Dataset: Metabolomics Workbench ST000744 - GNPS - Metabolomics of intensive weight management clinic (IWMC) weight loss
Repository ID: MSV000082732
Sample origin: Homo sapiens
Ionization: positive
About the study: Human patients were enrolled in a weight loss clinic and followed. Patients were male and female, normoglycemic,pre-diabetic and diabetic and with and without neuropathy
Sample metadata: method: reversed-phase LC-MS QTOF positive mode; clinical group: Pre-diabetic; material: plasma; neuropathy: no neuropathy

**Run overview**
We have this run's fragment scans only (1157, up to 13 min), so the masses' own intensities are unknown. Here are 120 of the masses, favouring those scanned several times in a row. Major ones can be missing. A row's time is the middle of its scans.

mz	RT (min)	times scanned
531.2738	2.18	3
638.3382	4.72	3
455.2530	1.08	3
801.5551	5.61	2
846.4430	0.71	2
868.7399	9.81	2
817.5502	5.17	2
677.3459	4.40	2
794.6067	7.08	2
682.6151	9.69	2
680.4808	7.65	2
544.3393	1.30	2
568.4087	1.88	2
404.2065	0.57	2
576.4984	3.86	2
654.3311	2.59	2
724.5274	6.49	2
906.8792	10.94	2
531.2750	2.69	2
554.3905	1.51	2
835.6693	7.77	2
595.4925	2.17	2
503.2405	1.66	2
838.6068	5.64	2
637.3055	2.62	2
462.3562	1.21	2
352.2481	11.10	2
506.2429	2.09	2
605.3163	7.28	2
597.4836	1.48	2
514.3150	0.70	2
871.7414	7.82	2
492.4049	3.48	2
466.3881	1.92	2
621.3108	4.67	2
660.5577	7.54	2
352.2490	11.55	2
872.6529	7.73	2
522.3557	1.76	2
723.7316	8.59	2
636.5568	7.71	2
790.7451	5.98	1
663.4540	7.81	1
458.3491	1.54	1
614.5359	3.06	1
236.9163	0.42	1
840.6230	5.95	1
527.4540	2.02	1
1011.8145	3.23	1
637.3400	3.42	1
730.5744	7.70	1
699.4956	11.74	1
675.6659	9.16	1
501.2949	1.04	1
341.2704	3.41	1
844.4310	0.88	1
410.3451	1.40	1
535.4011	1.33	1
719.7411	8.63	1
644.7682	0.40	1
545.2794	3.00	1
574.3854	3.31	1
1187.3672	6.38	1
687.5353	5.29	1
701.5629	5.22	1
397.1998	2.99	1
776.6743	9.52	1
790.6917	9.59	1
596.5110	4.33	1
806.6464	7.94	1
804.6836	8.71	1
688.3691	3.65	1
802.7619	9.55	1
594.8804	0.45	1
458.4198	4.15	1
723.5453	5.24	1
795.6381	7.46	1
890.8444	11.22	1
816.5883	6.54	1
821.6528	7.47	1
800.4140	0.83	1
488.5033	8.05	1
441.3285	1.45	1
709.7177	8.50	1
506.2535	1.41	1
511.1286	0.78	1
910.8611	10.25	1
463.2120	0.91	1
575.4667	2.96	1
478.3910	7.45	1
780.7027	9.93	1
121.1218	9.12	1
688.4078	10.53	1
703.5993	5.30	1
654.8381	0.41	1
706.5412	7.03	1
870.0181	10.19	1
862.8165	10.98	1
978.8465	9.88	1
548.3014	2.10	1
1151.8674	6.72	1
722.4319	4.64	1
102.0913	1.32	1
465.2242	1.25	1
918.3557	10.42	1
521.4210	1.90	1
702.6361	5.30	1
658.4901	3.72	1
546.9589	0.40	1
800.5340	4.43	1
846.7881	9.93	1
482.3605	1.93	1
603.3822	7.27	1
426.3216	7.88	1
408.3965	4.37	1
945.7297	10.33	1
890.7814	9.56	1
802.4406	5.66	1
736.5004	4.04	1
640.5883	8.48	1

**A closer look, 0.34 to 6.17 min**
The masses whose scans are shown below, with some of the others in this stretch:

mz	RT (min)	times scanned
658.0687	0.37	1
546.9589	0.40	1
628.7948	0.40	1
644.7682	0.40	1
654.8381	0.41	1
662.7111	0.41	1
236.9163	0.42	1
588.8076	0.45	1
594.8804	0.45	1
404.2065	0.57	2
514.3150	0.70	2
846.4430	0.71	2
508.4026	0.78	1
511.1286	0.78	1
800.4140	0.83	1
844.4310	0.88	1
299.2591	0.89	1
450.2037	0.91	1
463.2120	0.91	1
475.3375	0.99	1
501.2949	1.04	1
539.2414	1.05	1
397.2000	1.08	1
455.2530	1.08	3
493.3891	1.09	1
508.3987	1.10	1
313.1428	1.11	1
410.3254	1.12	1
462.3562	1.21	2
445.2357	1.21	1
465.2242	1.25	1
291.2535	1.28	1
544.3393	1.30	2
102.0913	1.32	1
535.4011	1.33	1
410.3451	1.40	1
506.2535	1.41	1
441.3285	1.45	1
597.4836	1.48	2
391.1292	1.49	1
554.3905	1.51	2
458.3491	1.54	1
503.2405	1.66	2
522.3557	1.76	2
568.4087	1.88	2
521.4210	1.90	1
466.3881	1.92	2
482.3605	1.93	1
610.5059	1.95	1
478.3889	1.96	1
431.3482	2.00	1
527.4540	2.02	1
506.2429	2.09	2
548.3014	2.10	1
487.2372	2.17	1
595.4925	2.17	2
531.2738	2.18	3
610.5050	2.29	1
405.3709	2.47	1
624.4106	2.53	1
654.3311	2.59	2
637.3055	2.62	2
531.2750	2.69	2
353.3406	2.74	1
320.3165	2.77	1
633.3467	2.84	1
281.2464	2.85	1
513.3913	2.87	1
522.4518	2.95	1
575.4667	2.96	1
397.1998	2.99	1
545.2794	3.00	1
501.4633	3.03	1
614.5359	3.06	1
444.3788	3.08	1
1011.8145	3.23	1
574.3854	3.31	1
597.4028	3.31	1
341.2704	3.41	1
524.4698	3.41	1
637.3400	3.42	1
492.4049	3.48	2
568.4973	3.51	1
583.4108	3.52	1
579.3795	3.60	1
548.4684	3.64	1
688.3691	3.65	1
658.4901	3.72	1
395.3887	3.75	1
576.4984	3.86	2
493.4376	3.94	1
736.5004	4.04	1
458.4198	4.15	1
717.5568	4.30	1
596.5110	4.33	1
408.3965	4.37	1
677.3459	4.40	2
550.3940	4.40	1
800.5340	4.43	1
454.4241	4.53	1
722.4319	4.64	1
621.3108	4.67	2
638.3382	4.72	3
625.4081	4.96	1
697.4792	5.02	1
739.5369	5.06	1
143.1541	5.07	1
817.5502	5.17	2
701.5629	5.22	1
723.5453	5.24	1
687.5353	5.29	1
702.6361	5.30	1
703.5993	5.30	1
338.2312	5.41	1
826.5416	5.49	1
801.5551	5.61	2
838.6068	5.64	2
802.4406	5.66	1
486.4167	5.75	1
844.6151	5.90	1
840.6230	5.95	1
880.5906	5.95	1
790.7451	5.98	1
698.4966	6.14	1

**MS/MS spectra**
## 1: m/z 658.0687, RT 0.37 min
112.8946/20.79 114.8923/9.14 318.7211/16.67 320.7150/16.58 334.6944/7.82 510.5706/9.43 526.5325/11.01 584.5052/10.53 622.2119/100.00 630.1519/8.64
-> Likely inorganic or metal-containing ion.

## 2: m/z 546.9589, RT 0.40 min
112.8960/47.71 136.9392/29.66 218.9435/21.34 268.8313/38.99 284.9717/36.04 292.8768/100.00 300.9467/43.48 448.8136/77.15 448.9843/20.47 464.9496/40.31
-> Likely inorganic or metal-containing ion.

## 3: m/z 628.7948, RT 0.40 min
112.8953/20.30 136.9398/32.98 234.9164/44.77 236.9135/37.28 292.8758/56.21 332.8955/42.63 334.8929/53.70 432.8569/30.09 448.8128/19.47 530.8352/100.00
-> Likely inorganic or metal-containing ion.

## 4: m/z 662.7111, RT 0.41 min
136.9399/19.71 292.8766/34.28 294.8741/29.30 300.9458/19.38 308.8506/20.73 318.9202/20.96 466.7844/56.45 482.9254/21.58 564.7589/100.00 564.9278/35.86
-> Likely inorganic or metal-containing ion.

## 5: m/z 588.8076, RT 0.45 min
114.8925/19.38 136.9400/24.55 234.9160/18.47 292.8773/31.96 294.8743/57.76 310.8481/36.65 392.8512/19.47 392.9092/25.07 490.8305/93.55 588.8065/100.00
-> Likely inorganic or metal-containing ion.

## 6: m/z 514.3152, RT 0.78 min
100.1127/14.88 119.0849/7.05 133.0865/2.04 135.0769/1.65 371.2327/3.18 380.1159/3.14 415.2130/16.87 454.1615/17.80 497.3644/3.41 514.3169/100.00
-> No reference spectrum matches. Formula: undetermined. By mass alone: 133.0865 C6H13O3+, 119.0849 C9H11+, 100.1127 C6H14N+.

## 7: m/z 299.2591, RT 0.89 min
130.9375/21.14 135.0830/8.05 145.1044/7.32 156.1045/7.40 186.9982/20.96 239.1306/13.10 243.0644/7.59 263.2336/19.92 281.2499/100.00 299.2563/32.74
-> Composition C18H35O3+; not identified further. This scan alone may not settle the call.

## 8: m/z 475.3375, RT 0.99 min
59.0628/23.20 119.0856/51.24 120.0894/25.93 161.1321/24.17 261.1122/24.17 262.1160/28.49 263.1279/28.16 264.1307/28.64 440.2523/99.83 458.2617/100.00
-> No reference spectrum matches. Formula: undetermined. By mass alone: 161.1321 C12H17+, 119.0856 C9H11+.

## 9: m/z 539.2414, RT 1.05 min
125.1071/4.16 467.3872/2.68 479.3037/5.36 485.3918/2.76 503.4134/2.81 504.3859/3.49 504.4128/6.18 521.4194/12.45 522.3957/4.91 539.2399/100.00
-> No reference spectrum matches. Formula: undetermined. By mass alone: 125.1071 C7H13N2+.

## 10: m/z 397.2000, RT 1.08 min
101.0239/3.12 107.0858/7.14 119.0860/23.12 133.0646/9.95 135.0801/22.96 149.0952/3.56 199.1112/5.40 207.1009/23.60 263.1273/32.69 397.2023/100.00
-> Tentative composition C24H29O5+.
Structure candidates for C24H30O6 [M+H-H2O]+, most likely first: Dimethyldibenzylidene sorbitol, Cc1ccc(C2OC3COC(c4ccc(C)c(C)c4)OC3C(C(O)CO)O2)cc1C: 0.10; Cc1cc(C)cc(C2OC3COC(c4cc(C)cc(C)c4)OC3C(C(O)CO)O2)c1: 0.03; none of these: 0.87
Fragment ions: 397.2023 C24H29O5+ (precursor); 263.1273 C15H19O4+; 207.1009 C12H15O3+; 199.1112 C14H15O+; 149.0952 C10H13O+; 135.0801 C9H11O+; 133.0646 C9H9O+; 119.0860 C9H11+; 107.0858 C8H11+; 101.0239 C4H5O3+

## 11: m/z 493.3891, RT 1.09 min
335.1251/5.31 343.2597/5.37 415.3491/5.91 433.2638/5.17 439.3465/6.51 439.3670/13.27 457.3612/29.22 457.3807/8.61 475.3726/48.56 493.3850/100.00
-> Tentative composition C30H53O5+.

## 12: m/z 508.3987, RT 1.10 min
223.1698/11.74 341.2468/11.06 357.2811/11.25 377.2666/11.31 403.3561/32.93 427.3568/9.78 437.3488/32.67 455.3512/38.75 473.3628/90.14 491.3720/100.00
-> Tentative composition C30H54NO5+.
Fragment ions: 491.3720 C30H51O5+; 473.3628 C30H49O4+; 455.3512 C30H47O3+; 437.3488 C26H47NO4+•; 427.3568 C29H47O2+; 403.3561 C27H47O2+; 377.2666 C23H37O4+; 223.1698 C14H23O2+

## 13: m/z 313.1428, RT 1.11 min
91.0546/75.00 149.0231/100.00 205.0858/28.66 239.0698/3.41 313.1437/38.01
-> Likely Benzyl butyl phthalate, CCCCOC(=O)c1ccccc1C(=O)OCc1ccccc1 or a close isomer (C19H20O4, [M+H]+).
Structure candidates for C19H20O4 [M+H]+, most likely first: Benzyl butyl phthalate, CCCCOC(=O)c1ccccc1C(=O)OCc1ccccc1: 0.45; none of these: 0.55
Fragment ions: 313.1437 C19H21O4+ (precursor); 205.0858 C12H13O3+; 149.0231 C8H5O3+; 91.0546 C7H7+

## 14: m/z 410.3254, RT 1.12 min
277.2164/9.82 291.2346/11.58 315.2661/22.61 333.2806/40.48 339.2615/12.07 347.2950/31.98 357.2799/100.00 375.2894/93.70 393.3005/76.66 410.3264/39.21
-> Tentative composition C24H44NO4+.
Fragment ions: 410.3264 C24H44NO4+ (precursor); 393.3005 C24H41O4+; 375.2894 C24H39O3+; 357.2799 C24H37O2+; 347.2950 C23H39O2+; 315.2661 C22H35O+; 277.2164 C18H29O2+

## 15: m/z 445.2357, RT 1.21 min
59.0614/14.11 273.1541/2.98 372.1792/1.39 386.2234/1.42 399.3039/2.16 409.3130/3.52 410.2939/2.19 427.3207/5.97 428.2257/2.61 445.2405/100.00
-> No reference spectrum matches. Formula: undetermined.

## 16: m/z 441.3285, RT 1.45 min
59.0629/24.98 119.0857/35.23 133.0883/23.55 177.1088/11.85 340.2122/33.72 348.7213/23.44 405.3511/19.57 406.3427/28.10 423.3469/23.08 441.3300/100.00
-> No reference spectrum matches. Formula: undetermined. Mass differences fit HCl to 405.3511. By mass alone: 119.0857 C9H11+.

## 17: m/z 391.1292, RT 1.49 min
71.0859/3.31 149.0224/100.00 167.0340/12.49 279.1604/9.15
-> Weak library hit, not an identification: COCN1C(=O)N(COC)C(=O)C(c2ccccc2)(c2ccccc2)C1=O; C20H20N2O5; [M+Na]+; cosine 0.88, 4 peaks. Formula: undetermined.

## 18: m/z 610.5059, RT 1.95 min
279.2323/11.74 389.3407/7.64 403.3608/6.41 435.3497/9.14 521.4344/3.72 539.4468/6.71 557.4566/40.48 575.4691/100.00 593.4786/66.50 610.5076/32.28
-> Ion C36H68NO6+, likely [M+NH4]+ of C36H64O6; structure open.
Fragment ions: 610.5076 C36H68NO6+ (precursor); 593.4786 C36H65O6+; 557.4566 C36H61O4+; 539.4468 C36H59O3+; 389.3407 C26H45O2+; 279.2323 C18H31O2+

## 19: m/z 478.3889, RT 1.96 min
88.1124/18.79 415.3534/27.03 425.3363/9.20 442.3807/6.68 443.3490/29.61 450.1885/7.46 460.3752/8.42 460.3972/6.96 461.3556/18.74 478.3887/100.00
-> Tentative composition C29H52NO4+.

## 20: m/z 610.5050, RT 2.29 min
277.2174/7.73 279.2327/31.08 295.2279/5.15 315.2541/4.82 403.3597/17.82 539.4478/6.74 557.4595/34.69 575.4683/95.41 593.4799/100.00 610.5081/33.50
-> Ion C36H68NO6+, likely [M+NH4]+ of C36H64O6; structure open.

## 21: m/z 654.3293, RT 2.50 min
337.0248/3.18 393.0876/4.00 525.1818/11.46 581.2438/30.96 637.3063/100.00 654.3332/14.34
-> Tentative composition C33H54NO8P2+.
Fragment ions: 654.3332 C33H54NO8P2+ (precursor); 637.3063 C33H51O8P2+; 581.2438 C29H43O8P2+; 525.1818 C25H35O8P2+

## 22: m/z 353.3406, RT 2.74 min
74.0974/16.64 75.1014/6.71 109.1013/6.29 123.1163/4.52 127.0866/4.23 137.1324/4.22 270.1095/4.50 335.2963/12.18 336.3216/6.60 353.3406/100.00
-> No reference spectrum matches. Formula: undetermined. By mass alone: 137.1324 C10H17+, 127.0866 C6H11N2O+, 123.1163 C9H15+, 109.1013 C8H13+.

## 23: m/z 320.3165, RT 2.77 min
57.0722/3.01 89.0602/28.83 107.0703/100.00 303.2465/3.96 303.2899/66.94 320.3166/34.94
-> Tentatively 2-(2-tetradecoxyethoxy)ethanol, CCCCCCCCCCCCCCOCCOCCO or a related isomer (C18H38O3, [M+NH4]+).
Fragment ions: 320.3166 C18H42NO3+ (precursor); 303.2899 C18H39O3+; 107.0703 C4H11O3+

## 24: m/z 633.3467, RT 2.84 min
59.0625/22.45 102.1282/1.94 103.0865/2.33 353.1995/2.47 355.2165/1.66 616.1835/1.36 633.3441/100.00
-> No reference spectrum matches. Formula: undetermined. By mass alone: 103.0865 C4H11N2O+, 102.1282 C6H16N+.

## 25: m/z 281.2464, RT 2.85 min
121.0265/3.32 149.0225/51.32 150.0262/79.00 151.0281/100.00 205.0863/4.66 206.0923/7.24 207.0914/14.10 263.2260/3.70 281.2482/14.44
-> Composition C18H33O2+; not identified further. May be an in-source fragment. Much of the strong signal is not assigned to this ion.

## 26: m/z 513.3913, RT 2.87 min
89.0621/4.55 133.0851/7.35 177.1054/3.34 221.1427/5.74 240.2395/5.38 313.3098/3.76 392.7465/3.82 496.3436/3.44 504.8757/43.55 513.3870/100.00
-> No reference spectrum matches. Formula: undetermined.

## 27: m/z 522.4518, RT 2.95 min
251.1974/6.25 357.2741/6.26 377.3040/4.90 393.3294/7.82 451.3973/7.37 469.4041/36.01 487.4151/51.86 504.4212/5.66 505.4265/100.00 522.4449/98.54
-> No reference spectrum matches. Ranked ion formulas (unconfirmed): C32H60NO4+ 0.90. The first would be C32H56O4 as [M+NH4]+. Under C32H60NO4+: assigned product ions: 505.4265 C32H57O4+, 487.4151 C32H55O3+, 469.4041 C32H53O2+, 377.3040 C24H41O3+.

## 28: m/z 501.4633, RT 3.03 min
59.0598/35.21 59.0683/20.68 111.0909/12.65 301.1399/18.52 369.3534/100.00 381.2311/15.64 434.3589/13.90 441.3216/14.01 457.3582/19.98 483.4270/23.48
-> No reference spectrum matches. Formula: undetermined. By mass alone: 111.0909 C6H11N2+, 59.0598 C2H7N2+.

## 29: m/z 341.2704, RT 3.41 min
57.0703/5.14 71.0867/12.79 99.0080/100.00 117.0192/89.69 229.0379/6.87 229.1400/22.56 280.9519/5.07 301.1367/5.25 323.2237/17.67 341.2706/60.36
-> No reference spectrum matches. Formula: undetermined. By mass alone: 99.0080 C4H3O3+, 57.0703 C4H9+.

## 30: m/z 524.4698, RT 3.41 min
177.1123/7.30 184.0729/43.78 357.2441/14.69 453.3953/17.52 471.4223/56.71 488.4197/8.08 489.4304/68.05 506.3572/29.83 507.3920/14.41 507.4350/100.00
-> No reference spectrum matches. Formula: undetermined. Mass differences fit H2O + NH3 to 489.4304.

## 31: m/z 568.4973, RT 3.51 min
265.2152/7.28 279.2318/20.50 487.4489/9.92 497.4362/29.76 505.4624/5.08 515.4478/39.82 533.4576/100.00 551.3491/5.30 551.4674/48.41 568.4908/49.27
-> Ion C34H66NO5+, likely [M+NH4]+ of C34H62O5; structure open.
Fragment ions: 568.4908 C34H66NO5+ (precursor); 551.4674 C34H63O5+; 533.4576 C34H61O4+; 505.4624 C33H61O3+; 497.4362 C34H57O2+; 487.4489 C33H59O2+; 279.2318 C18H31O2+; 265.2152 C17H29O2+

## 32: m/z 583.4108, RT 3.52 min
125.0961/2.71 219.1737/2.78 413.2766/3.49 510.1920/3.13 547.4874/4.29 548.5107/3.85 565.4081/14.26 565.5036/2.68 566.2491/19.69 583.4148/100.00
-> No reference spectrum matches. Formula: undetermined. By mass alone: 125.0961 C8H13O+.

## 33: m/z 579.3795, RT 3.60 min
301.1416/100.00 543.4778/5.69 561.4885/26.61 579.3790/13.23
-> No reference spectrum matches. Ranked ion formulas (unconfirmed): C35H51N2O5+ 0.09.

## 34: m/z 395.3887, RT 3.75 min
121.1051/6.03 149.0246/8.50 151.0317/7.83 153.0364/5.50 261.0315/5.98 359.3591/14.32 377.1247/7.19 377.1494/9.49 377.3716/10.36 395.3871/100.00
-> Composition C26H51O2+; not identified further. This scan alone may not settle the call.

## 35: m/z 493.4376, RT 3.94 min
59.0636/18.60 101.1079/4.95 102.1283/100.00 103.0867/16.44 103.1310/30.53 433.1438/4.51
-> Tentative composition C30H57N2O3+. Another ion of the same compound would help confirm this.
Fragment ions: 103.0867 C4H11N2O+; 102.1283 C6H16N+; 101.1079 C5H13N2+

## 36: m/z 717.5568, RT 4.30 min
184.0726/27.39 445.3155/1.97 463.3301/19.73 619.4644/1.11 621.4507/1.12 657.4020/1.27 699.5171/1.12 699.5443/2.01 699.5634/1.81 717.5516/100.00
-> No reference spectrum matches. Ranked ion formulas (unconfirmed): C39H78N2O7P+ 0.59. The first would be C39H77N2O7P as [M+H]+. Under C39H78N2O7P+: fragments: 699.5443 C39H76N2O6P+, 463.3301 C23H48N2O5P+, 184.0726 C5H15NO4P+.

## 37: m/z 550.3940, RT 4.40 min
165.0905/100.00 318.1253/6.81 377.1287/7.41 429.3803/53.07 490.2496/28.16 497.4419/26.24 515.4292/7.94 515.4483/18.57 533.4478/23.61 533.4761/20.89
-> Ion C32H56NO4S+, likely [M+H]+ of C32H55NO4S; structure open. This scan alone may not settle the call.
Structure candidates for C32H55NO4S [M+H]+, most likely first: Cc1c(C)c2c(c(CNC(CS)C(=O)O)c1O)CCC(C)(CCCC(C)CCCC(C)CCCC(C)C)O2: 0.13; none of these: 0.87
Fragment ions: 165.0905 C10H13O2+

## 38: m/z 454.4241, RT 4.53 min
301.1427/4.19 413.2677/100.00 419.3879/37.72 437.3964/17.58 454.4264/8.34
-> Ion C28H56NO3+, likely [M+NH4]+ of C28H52O3; structure open. Much of the strong signal is not assigned to this ion.

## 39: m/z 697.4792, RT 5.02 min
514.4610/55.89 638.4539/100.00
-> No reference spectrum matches. Ranked ion formulas (unconfirmed): C41H65N2O7+ 0.08.

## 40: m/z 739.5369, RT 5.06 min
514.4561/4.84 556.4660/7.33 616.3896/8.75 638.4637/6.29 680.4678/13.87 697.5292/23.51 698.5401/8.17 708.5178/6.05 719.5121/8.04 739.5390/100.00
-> Probably SM 34:2;O3, C39H77N2O7P, as [M+Na]+. This scan alone may not settle the call.
Fragment ions: 739.5390 C39H77N2NaO7P+ (precursor); 697.5292 C39H74N2O6P+; 514.4561 C32H61NNaO2+

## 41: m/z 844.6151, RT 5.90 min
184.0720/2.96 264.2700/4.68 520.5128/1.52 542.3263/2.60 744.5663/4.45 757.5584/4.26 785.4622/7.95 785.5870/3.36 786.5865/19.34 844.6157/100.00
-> Tentatively the lipid Hex2Cer 34:1;O2 (C46H87NO13, [M+H-H2O]+). Another ion of the same compound would help confirm this.
Fragment ions: 844.6157 C46H86NO12+ (precursor); 786.5865 C44H82O11+•

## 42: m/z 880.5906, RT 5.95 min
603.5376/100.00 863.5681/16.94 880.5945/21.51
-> Composition C45H87NO13P+; not identified further. Likely class: Glycerophospholipids.
Fragment ions: 880.5945 C45H87NO13P+ (precursor); 603.5376 C42H69NO+•

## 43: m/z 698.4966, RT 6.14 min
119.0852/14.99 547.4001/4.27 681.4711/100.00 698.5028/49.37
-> Tentative composition C42H68NO7+.
Structure candidates for C42H64O7 [M+NH4]+, most likely first: CCCCCCCCCCCCCCCCCC(=O)OCC(O)C1OC(c2ccc(C)c(C)c2)OC2COC(c3ccc(C)c(C)c3)OC21: 0.14; none of these: 0.86
Fragment ions: 698.5028 C42H68NO7+ (precursor); 681.4711 C42H65O7+; 547.4001 C33H55O6+; 119.0852 C9H11+

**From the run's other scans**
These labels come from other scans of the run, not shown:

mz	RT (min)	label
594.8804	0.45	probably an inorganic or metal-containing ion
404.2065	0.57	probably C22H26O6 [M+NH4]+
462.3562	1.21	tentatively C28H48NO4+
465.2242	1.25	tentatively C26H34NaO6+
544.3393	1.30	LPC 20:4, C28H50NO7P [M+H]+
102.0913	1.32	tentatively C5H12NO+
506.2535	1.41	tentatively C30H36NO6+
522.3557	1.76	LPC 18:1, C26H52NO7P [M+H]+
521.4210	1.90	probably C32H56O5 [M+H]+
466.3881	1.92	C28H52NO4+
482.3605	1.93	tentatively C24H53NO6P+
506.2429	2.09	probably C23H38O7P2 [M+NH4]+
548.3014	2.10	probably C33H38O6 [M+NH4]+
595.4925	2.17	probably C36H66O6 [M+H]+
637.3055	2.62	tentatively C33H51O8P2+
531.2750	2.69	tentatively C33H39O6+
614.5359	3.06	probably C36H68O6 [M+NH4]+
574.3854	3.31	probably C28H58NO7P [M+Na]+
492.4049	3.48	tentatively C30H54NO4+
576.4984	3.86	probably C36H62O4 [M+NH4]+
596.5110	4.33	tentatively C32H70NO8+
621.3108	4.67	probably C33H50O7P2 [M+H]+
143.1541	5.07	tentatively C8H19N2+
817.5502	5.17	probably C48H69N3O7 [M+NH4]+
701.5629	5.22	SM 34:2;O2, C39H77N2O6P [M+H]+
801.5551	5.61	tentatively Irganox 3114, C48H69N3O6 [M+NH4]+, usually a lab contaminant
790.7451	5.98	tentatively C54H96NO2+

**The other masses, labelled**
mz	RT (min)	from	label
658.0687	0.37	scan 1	probably an inorganic or metal-containing ion
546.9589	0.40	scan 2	probably an inorganic or metal-containing ion
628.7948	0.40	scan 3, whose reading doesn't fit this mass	unlabelled
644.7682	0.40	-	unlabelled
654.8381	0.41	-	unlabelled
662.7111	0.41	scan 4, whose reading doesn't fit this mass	unlabelled
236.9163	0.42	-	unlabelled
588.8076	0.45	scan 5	probably an inorganic or metal-containing ion
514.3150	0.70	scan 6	unlabelled
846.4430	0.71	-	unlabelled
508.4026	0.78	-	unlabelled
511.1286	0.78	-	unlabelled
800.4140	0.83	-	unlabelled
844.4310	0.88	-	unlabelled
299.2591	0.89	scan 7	probably C18H35O3+
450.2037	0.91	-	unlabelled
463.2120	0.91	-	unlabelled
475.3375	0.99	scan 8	unlabelled
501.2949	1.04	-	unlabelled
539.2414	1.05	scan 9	unlabelled
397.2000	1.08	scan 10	tentatively C24H29O5+
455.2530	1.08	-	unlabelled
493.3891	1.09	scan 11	tentatively C30H53O5+
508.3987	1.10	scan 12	tentatively C30H54NO5+
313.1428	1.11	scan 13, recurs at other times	likely Benzyl butyl phthalate or an isomer, C19H20O4 [M+H]+, usually a lab contaminant (perhaps background, or a peak's tail)
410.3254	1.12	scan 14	tentatively C24H44NO4+
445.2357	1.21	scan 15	unlabelled
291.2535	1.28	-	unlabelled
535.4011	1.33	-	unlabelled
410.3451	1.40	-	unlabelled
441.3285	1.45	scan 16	unlabelled
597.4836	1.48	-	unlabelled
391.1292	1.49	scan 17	unlabelled
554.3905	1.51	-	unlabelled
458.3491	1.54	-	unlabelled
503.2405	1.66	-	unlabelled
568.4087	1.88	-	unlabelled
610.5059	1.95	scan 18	probably C36H64O6 [M+NH4]+
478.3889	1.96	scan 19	tentatively C29H52NO4+
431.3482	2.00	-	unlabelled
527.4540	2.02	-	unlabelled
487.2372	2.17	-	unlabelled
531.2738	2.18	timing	probably [M+H]+ of the molecule that gives 548.3014 (C33H38O6)
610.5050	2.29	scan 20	probably C36H64O6 [M+NH4]+
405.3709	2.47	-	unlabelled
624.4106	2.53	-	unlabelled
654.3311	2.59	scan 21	tentatively C33H54NO8P2+
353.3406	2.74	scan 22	unlabelled
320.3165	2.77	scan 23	tentatively 2-(2-tetradecoxyethoxy)ethanol or an isomer, C18H38O3 [M+NH4]+, usually a lab contaminant
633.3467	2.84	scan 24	unlabelled
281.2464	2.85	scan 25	probably C18H33O2+ (the spectrum may be mixed)
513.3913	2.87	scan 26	unlabelled
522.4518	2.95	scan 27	unlabelled
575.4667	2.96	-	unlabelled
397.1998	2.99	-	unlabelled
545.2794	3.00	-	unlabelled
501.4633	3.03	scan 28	unlabelled
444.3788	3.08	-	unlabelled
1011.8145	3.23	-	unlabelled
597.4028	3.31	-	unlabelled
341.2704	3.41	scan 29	unlabelled
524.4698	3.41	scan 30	unlabelled
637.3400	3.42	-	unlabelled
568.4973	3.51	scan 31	probably C34H62O5 [M+NH4]+
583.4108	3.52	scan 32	unlabelled
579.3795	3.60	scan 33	unlabelled
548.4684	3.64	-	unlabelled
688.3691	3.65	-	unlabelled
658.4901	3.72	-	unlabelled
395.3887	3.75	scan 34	probably C26H51O2+
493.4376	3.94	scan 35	tentatively C30H57N2O3+
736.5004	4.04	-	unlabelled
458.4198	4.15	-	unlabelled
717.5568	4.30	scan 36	unlabelled
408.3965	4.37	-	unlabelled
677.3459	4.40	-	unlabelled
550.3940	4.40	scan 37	probably C32H55NO4S [M+H]+
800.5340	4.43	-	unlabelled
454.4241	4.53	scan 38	probably C28H52O3 [M+NH4]+ (the spectrum may be mixed)
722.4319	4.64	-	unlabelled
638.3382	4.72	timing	probably [M+NH4]+ of the molecule that gives 621.3108 (C33H50O7P2)
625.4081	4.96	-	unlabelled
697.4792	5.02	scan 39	unlabelled
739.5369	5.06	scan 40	likely SM 34:2;O3, C39H77N2O7P [M+Na]+
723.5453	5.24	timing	probably [M+Na]+ of the molecule that gives 701.5629 (SM 34:2;O2)
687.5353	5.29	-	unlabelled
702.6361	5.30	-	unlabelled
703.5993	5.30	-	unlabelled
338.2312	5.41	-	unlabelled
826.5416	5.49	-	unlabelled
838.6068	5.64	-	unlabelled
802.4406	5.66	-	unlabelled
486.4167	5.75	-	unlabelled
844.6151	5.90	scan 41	tentatively Hex2Cer 34:1;O2, C46H87NO13 [M+H-H2O]+
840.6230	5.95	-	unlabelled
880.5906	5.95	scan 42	C45H87NO13P+
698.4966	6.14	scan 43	tentatively C42H68NO7+

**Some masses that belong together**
- At 2.10 min, 2 masses probably come from one molecule, C33H38O6: 548.3014 [M+NH4]+ and 531.2738 [M+H]+.
- At 4.67 min, 2 masses probably come from one molecule, C33H50O7P2: 621.3108 [M+H]+ and 638.3382 [M+NH4]+.
- At 5.22 min, 2 masses probably come from one molecule, SM 34:2;O2 (C39H77N2O6P): 701.5629 [M+H]+ and 723.5453 [M+Na]+.